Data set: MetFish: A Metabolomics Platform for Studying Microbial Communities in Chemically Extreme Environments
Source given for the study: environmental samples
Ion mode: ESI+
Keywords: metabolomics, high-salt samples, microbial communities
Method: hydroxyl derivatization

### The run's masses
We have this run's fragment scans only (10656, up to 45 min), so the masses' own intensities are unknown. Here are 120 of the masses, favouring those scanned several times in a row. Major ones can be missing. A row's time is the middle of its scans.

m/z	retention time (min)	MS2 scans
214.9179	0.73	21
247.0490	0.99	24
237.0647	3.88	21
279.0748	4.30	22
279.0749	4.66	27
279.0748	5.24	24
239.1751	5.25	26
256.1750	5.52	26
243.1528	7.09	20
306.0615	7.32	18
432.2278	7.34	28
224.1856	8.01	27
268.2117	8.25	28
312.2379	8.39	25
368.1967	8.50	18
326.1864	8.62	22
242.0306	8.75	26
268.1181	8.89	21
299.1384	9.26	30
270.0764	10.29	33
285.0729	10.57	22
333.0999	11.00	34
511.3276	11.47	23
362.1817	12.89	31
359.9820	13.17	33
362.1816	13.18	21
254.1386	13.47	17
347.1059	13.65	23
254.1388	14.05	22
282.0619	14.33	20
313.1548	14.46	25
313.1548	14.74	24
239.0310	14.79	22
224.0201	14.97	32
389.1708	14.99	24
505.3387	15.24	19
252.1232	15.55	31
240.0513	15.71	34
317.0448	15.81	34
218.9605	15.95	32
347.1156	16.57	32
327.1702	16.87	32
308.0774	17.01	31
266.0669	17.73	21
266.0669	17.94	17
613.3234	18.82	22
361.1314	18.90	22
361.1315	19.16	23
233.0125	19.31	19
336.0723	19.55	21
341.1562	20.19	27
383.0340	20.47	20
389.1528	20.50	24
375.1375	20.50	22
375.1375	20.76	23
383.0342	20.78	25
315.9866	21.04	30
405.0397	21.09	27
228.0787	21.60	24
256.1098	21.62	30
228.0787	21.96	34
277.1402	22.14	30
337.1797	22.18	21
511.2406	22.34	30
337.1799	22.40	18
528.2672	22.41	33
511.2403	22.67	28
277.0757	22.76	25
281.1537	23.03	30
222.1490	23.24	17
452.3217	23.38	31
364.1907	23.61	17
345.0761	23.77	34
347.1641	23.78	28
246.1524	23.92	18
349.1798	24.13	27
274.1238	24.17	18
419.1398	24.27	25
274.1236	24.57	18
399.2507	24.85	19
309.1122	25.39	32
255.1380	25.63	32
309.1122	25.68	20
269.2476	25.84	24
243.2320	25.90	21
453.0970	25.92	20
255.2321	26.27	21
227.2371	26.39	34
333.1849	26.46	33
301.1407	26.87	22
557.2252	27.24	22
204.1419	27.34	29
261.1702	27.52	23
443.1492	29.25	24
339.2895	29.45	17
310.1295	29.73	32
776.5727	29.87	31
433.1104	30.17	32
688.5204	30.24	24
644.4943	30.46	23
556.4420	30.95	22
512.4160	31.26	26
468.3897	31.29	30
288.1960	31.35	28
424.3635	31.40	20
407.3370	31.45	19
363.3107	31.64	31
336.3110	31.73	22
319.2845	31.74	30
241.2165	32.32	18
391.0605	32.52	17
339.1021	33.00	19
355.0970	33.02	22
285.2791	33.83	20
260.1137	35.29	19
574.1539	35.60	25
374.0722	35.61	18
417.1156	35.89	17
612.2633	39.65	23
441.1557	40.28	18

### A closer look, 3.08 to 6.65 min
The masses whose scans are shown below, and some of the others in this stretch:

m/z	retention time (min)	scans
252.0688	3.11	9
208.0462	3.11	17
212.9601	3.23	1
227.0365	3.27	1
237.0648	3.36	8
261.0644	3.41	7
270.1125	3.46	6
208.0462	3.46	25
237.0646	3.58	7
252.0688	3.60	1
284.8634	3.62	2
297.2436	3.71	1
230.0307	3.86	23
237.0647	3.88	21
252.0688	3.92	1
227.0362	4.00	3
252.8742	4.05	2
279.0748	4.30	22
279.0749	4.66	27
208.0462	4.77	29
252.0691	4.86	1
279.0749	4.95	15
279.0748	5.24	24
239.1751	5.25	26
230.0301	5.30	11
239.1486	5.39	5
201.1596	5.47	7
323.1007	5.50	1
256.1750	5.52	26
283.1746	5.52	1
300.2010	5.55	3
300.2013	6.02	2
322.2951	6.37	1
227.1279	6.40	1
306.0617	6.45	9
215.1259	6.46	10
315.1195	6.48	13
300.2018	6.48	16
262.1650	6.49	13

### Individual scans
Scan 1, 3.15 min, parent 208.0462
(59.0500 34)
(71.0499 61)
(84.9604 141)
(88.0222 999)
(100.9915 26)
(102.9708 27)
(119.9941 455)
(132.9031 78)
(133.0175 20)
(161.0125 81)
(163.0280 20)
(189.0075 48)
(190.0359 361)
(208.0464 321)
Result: Ion C7H14NO2S2+, likely [M+H]+ of C7H13NO2S2; structure open.
Candidates for C7H13NO2S2 [M+H]+, with the chance of each: 7% CC(CSC(=S)N(C)C)C(=O)O (in silico); 3% 2-(dimethylcarbamothioylsulfanyl)butanoic acid, CCC(SC(=S)N(C)C)C(=O)O; 90% none of these
Peak assignments: 208.0464 precursor; 190.0359 C7H12NOS2+; 119.9941 C3H6NS2+; 88.0222 C3H6NS+; 71.0499 C4H7O+

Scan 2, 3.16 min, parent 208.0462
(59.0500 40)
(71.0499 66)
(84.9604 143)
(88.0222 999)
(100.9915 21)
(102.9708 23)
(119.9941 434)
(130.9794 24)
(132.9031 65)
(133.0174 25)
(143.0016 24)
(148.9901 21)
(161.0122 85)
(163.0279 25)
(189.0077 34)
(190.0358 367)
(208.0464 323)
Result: Ion C7H14NO2S2+, likely [M+H]+ of C7H13NO2S2; structure open.
Candidates for C7H13NO2S2 [M+H]+, with the chance of each: 7% CC(CSC(=S)N(C)C)C(=O)O (in silico); 3% 2-(dimethylcarbamothioylsulfanyl)butanoic acid, CCC(SC(=S)N(C)C)C(=O)O; 90% none of these
Peak assignments: 208.0464 precursor; 190.0358 C7H12NOS2+; 119.9941 C3H6NS2+; 88.0222 C3H6NS+; 71.0499 C4H7O+

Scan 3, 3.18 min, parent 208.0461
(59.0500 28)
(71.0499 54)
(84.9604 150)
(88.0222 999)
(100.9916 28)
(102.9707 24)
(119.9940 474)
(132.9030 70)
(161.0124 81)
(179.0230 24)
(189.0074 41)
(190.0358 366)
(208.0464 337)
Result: Ion C7H14NO2S2+, likely [M+H]+ of C7H13NO2S2; structure open.
Candidates for C7H13NO2S2 [M+H]+, with the chance of each: 7% CC(CSC(=S)N(C)C)C(=O)O (in silico); 3% 2-(dimethylcarbamothioylsulfanyl)butanoic acid, CCC(SC(=S)N(C)C)C(=O)O; 90% none of these
Peak assignments: 208.0464 precursor; 190.0358 C7H12NOS2+; 119.9940 C3H6NS2+; 88.0222 C3H6NS+; 71.0499 C4H7O+

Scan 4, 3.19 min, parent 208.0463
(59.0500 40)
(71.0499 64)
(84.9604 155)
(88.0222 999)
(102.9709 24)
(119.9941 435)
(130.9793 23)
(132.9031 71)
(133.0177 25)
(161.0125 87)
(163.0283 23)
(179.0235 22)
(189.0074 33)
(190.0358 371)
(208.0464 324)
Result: Ion C7H14NO2S2+, likely [M+H]+ of C7H13NO2S2; structure open.
Candidates for C7H13NO2S2 [M+H]+, with the chance of each: 7% CC(CSC(=S)N(C)C)C(=O)O (in silico); 3% 2-(dimethylcarbamothioylsulfanyl)butanoic acid, CCC(SC(=S)N(C)C)C(=O)O; 90% none of these
Peak assignments: 208.0464 precursor; 190.0358 C7H12NOS2+; 119.9941 C3H6NS2+; 88.0222 C3H6NS+; 71.0499 C4H7O+

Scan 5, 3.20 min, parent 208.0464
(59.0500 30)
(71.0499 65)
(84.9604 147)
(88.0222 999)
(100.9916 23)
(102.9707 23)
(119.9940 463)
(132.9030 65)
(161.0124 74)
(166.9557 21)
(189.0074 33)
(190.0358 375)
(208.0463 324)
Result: Ion C7H14NO2S2+, likely [M+H]+ of C7H13NO2S2; structure open.
Candidates for C7H13NO2S2 [M+H]+, with the chance of each: 7% CC(CSC(=S)N(C)C)C(=O)O (in silico); 3% 2-(dimethylcarbamothioylsulfanyl)butanoic acid, CCC(SC(=S)N(C)C)C(=O)O; 90% none of these
Peak assignments: 208.0463 precursor; 190.0358 C7H12NOS2+; 119.9940 C3H6NS2+; 88.0222 C3H6NS+; 71.0499 C4H7O+

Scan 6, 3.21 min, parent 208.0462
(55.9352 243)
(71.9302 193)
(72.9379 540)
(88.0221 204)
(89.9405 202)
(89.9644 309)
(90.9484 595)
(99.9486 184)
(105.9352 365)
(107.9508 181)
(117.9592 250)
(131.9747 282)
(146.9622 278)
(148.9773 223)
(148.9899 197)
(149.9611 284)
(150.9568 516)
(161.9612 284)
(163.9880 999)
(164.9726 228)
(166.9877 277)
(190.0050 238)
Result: Best ion formula, uncertain: C7H14NO2S2+. A better scan would help confirm this. Much of the strong signal is not assigned to this ion.

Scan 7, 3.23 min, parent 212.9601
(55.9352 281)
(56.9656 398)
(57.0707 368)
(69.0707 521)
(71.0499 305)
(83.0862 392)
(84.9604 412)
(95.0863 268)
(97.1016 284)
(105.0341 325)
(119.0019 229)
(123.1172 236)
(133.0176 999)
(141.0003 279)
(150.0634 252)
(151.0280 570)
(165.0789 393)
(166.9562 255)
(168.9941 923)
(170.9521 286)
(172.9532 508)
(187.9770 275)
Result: Mass differences fit CH2O2 to 166.9562.

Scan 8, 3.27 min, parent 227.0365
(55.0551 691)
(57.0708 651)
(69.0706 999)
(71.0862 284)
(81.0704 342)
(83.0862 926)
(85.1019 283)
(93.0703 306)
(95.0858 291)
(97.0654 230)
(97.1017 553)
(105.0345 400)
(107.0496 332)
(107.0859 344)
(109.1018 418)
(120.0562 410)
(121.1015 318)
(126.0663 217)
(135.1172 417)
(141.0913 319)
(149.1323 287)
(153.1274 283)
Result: By mass alone: 107.0859 C8H11+, 107.0496 C7H7O+, 97.0654 C6H9O+, 93.0703 C7H9+, 81.0704 C6H9+, 69.0706 C5H9+, 57.0708 C4H9+, 55.0551 C4H7+.

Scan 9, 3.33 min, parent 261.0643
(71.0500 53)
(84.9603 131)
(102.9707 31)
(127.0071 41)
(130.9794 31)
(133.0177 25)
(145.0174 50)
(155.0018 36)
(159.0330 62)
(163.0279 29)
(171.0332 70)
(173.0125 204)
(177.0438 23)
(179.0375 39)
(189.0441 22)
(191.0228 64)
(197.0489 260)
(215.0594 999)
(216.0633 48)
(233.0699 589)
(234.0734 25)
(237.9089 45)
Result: Likely metal adduct ion.

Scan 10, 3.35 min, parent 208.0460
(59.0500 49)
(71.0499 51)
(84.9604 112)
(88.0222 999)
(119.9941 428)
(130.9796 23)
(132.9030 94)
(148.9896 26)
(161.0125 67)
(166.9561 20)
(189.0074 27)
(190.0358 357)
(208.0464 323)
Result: Ion C7H14NO2S2+, likely [M+H]+ of C7H13NO2S2; structure open.
Candidates for C7H13NO2S2 [M+H]+, with the chance of each: 7% CC(CSC(=S)N(C)C)C(=O)O (in silico); 3% 2-(dimethylcarbamothioylsulfanyl)butanoic acid, CCC(SC(=S)N(C)C)C(=O)O; 90% none of these
Peak assignments: 208.0464 precursor; 190.0358 C7H12NOS2+; 119.9941 C3H6NS2+; 88.0222 C3H6NS+; 71.0499 C4H7O+; 59.0500 C3H7O+

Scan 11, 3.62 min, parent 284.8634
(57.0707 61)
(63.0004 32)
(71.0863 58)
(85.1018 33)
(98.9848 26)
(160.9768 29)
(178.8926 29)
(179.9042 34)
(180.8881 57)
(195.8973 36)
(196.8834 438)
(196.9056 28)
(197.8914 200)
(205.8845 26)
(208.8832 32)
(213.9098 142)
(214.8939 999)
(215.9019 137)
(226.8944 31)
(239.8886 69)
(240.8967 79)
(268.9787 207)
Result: Likely inorganic or metal-containing ion.

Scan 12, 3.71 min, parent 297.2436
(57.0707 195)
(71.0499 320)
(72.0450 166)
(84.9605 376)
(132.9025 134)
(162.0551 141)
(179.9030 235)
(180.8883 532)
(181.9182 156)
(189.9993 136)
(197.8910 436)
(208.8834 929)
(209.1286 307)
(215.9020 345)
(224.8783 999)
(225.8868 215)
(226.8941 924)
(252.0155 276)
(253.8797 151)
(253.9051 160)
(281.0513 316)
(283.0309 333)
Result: By mass alone: 72.0450 C3H6NO+, 71.0499 C4H7O+, 57.0707 C4H9+.

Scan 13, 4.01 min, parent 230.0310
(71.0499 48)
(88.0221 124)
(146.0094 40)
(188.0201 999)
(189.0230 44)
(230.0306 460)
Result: Best ion formula, uncertain: C9H12NO2S2+.
Candidates for C9H11NO2S2 [M+H]+, with the chance of each: 13% CC(=O)C(C(C)=O)=C1SCC(=S)N1C (in silico); 87% none of these
Peak assignments: 230.0306 precursor; 188.0201 C7H10NOS2+; 146.0094 C5H8NS2+; 88.0221 C3H6NS+; 71.0499 C4H7O+

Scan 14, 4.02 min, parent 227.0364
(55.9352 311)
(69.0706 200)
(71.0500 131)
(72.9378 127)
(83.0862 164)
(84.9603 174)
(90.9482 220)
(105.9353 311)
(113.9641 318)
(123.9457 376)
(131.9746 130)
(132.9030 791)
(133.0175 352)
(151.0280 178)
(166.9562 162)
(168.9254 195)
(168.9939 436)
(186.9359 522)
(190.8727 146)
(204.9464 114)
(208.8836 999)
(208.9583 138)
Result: By mass alone: 71.0500 C4H7O+, 69.0706 C5H9+.

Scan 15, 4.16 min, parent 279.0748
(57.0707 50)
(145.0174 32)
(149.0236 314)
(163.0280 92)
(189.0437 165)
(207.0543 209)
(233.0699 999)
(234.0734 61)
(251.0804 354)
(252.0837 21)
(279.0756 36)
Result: Likely metal adduct ion.

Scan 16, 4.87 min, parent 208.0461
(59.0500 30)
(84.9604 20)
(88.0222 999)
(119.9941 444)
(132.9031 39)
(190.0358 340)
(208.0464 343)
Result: Ion C7H14NO2S2+, likely [M+H]+ of C7H13NO2S2; structure open.
Candidates for C7H13NO2S2 [M+H]+, with the chance of each: 7% CC(CSC(=S)N(C)C)C(=O)O (in silico); 3% 2-(dimethylcarbamothioylsulfanyl)butanoic acid, CCC(SC(=S)N(C)C)C(=O)O; 90% none of these
Peak assignments: 208.0464 precursor; 190.0358 C7H12NOS2+; 119.9941 C3H6NS2+; 88.0222 C3H6NS+

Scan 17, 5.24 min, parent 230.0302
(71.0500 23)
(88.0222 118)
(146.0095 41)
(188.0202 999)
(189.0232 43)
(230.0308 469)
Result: Best ion formula, uncertain: C9H12NO2S2+.
Peak assignments: 230.0308 precursor; 188.0202 C7H10NOS2+; 146.0095 C5H8NS2+; 88.0222 C3H6NS+

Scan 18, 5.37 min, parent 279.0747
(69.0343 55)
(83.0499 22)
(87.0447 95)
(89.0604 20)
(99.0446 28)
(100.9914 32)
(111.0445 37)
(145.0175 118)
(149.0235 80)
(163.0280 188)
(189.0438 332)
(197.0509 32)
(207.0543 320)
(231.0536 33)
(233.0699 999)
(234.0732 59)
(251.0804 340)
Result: Likely metal adduct ion.

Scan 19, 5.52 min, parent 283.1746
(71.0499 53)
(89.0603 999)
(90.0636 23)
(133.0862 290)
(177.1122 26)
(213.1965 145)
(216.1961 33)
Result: [M+H]+ of C12H26O7; probably Hexaethylene glycol, OCCOCCOCCOCCOCCOCCO or a near isomer. Class: Organooxygen compounds.
Candidates for C12H26O7 [M+H]+, with the chance of each: 41% Hexaethylene glycol, OCCOCCOCCOCCOCCOCCO; 59% none of these
Peak assignments: 133.0862 C6H13O3+; 89.0603 C4H9O2+; 71.0499 C4H7O+

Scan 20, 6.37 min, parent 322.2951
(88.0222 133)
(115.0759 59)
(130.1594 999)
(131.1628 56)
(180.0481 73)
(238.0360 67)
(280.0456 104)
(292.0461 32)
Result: By mass alone: 130.1594 C8H20N+, 115.0759 C6H11O2+.

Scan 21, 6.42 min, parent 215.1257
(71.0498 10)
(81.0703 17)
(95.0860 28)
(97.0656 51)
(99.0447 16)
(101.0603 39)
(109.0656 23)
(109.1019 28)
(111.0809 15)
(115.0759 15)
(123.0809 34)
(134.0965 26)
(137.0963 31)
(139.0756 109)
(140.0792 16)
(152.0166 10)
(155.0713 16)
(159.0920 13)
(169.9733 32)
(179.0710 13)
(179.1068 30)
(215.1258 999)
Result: By mass alone: 155.0713 C8H11O3+, 134.0965 C9H12N+.

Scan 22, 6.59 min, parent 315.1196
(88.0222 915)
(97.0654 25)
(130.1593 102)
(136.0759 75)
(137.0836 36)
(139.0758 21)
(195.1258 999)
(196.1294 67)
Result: Tentative formulas, best first: C14H23N2O2S2+, score 0.68. The first would be C14H22N2O2S2 as [M+H]+. If C14H23N2O2S2+: fragments: 136.0759 C8H10NO+, 130.1593 C8H20N+, 88.0222 C3H6NS+.

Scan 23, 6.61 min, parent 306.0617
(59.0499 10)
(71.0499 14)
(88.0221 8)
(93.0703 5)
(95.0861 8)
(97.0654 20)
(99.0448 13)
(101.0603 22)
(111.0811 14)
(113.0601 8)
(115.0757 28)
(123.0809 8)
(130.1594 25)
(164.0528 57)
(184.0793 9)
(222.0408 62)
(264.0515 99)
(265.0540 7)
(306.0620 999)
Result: Best ion formula, uncertain: C15H16NO2S2+.
Candidates for C15H15NO2S2 [M+H]+, with the chance of each: 17% CC(=O)C(C(C)=O)=C1SC=C(N(C)c2ccccc2)S1 (in silico); 83% none of these
Peak assignments: 306.0620 precursor; 264.0515 C13H14NOS2+; 222.0408 C11H12NS2+; 164.0528 C9H10NS+; 123.0809 C8H11O+; 115.0757 C6H11O2+; 113.0601 C6H9O2+; 111.0811 C7H11O+; 101.0603 C5H9O2+; 99.0448 C5H7O2+; 97.0654 C6H9O+; 95.0861 C7H11+; 93.0703 C7H9+; 88.0221 C3H6NS+; 71.0499 C4H7O+; 59.0499 C3H7O+

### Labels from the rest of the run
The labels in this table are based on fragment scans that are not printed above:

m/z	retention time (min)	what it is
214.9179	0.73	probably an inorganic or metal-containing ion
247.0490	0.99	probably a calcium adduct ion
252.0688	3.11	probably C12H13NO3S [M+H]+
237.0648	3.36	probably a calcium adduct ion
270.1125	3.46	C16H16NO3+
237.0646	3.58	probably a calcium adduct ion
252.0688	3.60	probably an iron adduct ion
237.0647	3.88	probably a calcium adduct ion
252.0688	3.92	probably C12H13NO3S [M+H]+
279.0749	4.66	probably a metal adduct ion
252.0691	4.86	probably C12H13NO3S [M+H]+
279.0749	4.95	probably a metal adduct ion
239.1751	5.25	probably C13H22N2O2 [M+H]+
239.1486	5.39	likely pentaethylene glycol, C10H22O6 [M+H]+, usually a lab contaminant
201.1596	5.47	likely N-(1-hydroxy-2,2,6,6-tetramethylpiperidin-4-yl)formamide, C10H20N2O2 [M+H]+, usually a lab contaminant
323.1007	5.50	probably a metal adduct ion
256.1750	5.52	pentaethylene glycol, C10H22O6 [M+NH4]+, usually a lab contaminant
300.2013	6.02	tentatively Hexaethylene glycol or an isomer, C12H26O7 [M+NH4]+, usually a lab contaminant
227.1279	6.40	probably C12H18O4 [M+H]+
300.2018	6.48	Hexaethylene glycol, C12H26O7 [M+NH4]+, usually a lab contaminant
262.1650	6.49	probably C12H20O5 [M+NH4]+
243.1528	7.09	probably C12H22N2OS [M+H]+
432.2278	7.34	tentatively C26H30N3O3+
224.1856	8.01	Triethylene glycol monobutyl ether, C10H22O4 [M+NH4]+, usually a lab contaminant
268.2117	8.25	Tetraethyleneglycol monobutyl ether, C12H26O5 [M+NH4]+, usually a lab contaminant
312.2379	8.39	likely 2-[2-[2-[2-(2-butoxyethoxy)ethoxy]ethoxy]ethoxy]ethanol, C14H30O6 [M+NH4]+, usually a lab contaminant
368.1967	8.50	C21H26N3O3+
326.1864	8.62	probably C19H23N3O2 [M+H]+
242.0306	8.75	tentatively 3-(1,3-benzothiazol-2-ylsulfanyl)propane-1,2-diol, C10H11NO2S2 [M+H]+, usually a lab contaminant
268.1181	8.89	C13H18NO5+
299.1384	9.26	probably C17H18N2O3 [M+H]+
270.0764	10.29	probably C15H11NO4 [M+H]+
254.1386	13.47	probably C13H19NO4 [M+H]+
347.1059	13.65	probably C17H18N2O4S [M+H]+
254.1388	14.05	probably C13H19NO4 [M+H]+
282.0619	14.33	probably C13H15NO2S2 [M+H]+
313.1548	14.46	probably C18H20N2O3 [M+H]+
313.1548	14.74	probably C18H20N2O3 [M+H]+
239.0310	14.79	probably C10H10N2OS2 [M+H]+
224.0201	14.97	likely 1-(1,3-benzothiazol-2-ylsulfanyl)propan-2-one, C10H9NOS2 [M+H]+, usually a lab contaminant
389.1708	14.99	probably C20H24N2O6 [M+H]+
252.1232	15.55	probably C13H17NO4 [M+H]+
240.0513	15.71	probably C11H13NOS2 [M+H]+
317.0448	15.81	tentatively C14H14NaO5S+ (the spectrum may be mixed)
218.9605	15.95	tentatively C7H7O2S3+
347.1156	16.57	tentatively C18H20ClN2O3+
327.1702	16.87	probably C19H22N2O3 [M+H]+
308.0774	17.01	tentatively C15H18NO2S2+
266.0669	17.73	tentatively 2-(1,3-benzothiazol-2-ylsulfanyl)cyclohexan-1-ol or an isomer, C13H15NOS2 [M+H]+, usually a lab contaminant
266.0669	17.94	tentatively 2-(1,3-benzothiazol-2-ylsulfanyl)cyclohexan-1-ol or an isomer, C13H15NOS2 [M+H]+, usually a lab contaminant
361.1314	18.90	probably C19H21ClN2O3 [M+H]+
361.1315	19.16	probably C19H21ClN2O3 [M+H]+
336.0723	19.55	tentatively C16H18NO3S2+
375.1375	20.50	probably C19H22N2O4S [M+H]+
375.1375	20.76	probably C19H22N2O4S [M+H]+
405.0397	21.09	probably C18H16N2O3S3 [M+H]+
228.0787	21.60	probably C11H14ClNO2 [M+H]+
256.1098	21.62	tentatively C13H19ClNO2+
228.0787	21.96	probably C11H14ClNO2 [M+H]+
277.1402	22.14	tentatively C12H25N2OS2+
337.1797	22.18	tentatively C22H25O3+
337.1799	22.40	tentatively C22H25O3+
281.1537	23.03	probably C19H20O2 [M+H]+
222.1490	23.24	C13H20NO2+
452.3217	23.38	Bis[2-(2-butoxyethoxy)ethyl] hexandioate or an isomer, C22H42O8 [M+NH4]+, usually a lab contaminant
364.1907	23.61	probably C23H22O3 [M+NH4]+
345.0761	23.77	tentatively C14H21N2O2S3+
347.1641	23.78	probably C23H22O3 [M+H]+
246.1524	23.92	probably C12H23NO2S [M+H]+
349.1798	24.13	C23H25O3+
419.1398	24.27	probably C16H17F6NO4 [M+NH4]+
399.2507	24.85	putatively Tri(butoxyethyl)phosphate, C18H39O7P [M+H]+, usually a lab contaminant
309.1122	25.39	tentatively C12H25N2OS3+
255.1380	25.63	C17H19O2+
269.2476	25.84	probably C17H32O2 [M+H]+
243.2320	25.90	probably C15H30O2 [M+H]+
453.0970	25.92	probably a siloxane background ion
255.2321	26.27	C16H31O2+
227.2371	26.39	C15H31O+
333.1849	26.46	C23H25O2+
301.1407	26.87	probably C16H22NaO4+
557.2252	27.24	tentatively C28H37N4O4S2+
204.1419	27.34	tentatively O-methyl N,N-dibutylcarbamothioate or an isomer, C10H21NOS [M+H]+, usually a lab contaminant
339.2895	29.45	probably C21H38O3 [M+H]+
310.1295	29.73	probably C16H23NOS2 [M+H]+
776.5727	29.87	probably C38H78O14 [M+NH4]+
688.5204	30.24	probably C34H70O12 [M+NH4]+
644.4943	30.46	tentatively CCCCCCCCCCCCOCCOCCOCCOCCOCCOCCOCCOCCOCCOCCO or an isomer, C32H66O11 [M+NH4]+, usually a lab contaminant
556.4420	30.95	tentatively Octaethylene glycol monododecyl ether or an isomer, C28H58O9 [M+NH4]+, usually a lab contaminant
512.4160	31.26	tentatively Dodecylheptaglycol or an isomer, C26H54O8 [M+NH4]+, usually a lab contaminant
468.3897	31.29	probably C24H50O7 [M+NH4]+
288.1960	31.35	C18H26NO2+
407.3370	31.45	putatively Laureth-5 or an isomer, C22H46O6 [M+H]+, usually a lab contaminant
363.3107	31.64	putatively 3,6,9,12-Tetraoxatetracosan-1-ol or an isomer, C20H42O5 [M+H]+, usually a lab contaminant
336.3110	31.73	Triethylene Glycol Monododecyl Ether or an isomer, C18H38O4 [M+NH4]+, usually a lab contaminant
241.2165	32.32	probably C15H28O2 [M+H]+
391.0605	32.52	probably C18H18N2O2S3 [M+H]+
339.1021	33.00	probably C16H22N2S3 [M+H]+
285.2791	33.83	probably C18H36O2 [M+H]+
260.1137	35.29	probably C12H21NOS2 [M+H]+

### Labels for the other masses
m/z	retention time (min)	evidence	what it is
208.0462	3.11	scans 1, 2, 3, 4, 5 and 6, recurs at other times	probably C7H13NO2S2 [M+H]+ (perhaps background, or a peak's tail)
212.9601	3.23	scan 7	unknown
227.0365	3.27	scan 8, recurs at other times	unknown (perhaps background, or a peak's tail)
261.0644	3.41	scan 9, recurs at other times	probably a metal adduct ion (perhaps background, or a peak's tail)
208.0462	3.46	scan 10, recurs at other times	probably C7H13NO2S2 [M+H]+ (perhaps background, or a peak's tail)
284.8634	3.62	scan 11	probably an inorganic or metal-containing ion
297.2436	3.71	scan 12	unknown
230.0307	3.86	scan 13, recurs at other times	tentatively C9H12NO2S2+ (perhaps background, or a peak's tail)
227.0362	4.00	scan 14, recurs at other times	unknown (perhaps background, or a peak's tail)
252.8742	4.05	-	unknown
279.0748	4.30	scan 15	probably a metal adduct ion
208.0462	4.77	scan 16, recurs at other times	probably C7H13NO2S2 [M+H]+ (perhaps background, or a peak's tail)
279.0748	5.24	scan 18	probably a metal adduct ion
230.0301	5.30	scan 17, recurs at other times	tentatively C9H12NO2S2+ (perhaps background, or a peak's tail)
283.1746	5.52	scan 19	likely Hexaethylene glycol or an isomer, C12H26O7 [M+H]+, usually a lab contaminant
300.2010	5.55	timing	probably [M+NH4]+ of the molecule that gives 283.1746 (likely Hexaethylene glycol or an isomer), usually a lab contaminant
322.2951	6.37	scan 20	unknown
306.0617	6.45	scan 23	tentatively C15H16NO2S2+
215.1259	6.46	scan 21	unknown
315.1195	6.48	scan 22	unknown
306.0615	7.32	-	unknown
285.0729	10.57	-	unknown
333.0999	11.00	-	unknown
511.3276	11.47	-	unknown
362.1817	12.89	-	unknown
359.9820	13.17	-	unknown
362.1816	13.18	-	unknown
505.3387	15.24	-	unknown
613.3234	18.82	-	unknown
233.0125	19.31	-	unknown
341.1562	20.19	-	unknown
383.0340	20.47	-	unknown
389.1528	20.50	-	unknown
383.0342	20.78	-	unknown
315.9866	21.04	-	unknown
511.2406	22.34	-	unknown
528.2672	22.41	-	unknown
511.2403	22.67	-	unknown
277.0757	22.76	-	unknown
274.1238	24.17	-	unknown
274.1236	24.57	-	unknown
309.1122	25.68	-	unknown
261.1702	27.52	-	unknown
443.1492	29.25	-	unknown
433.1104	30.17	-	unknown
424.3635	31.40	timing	probably [M+NH4]+ of the molecule that gives 407.3370 (putatively Laureth-5 or an isomer), usually a lab contaminant
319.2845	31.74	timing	probably [M+H]+ of the molecule that gives 336.3110 (Triethylene Glycol Monododecyl Ether or an isomer), usually a lab contaminant
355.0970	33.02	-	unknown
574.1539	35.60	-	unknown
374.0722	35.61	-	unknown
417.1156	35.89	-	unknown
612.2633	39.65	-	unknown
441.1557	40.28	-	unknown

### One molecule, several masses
- At 5.52 min, 2 masses probably come from one molecule, likely Hexaethylene glycol or an isomer (C12H26O7), usually a lab contaminant: 283.1746 [M+H]+ and 300.2010 [M+NH4]+.
- At 31.45 min, 2 masses probably come from one molecule, putatively Laureth-5 or an isomer (C22H46O6), usually a lab contaminant: 407.3370 [M+H]+ and 424.3635 [M+NH4]+.
- At 31.73 min, 2 masses probably come from one molecule, Triethylene Glycol Monododecyl Ether or an isomer (C18H38O4), usually a lab contaminant: 336.3110 [M+NH4]+ and 319.2845 [M+H]+.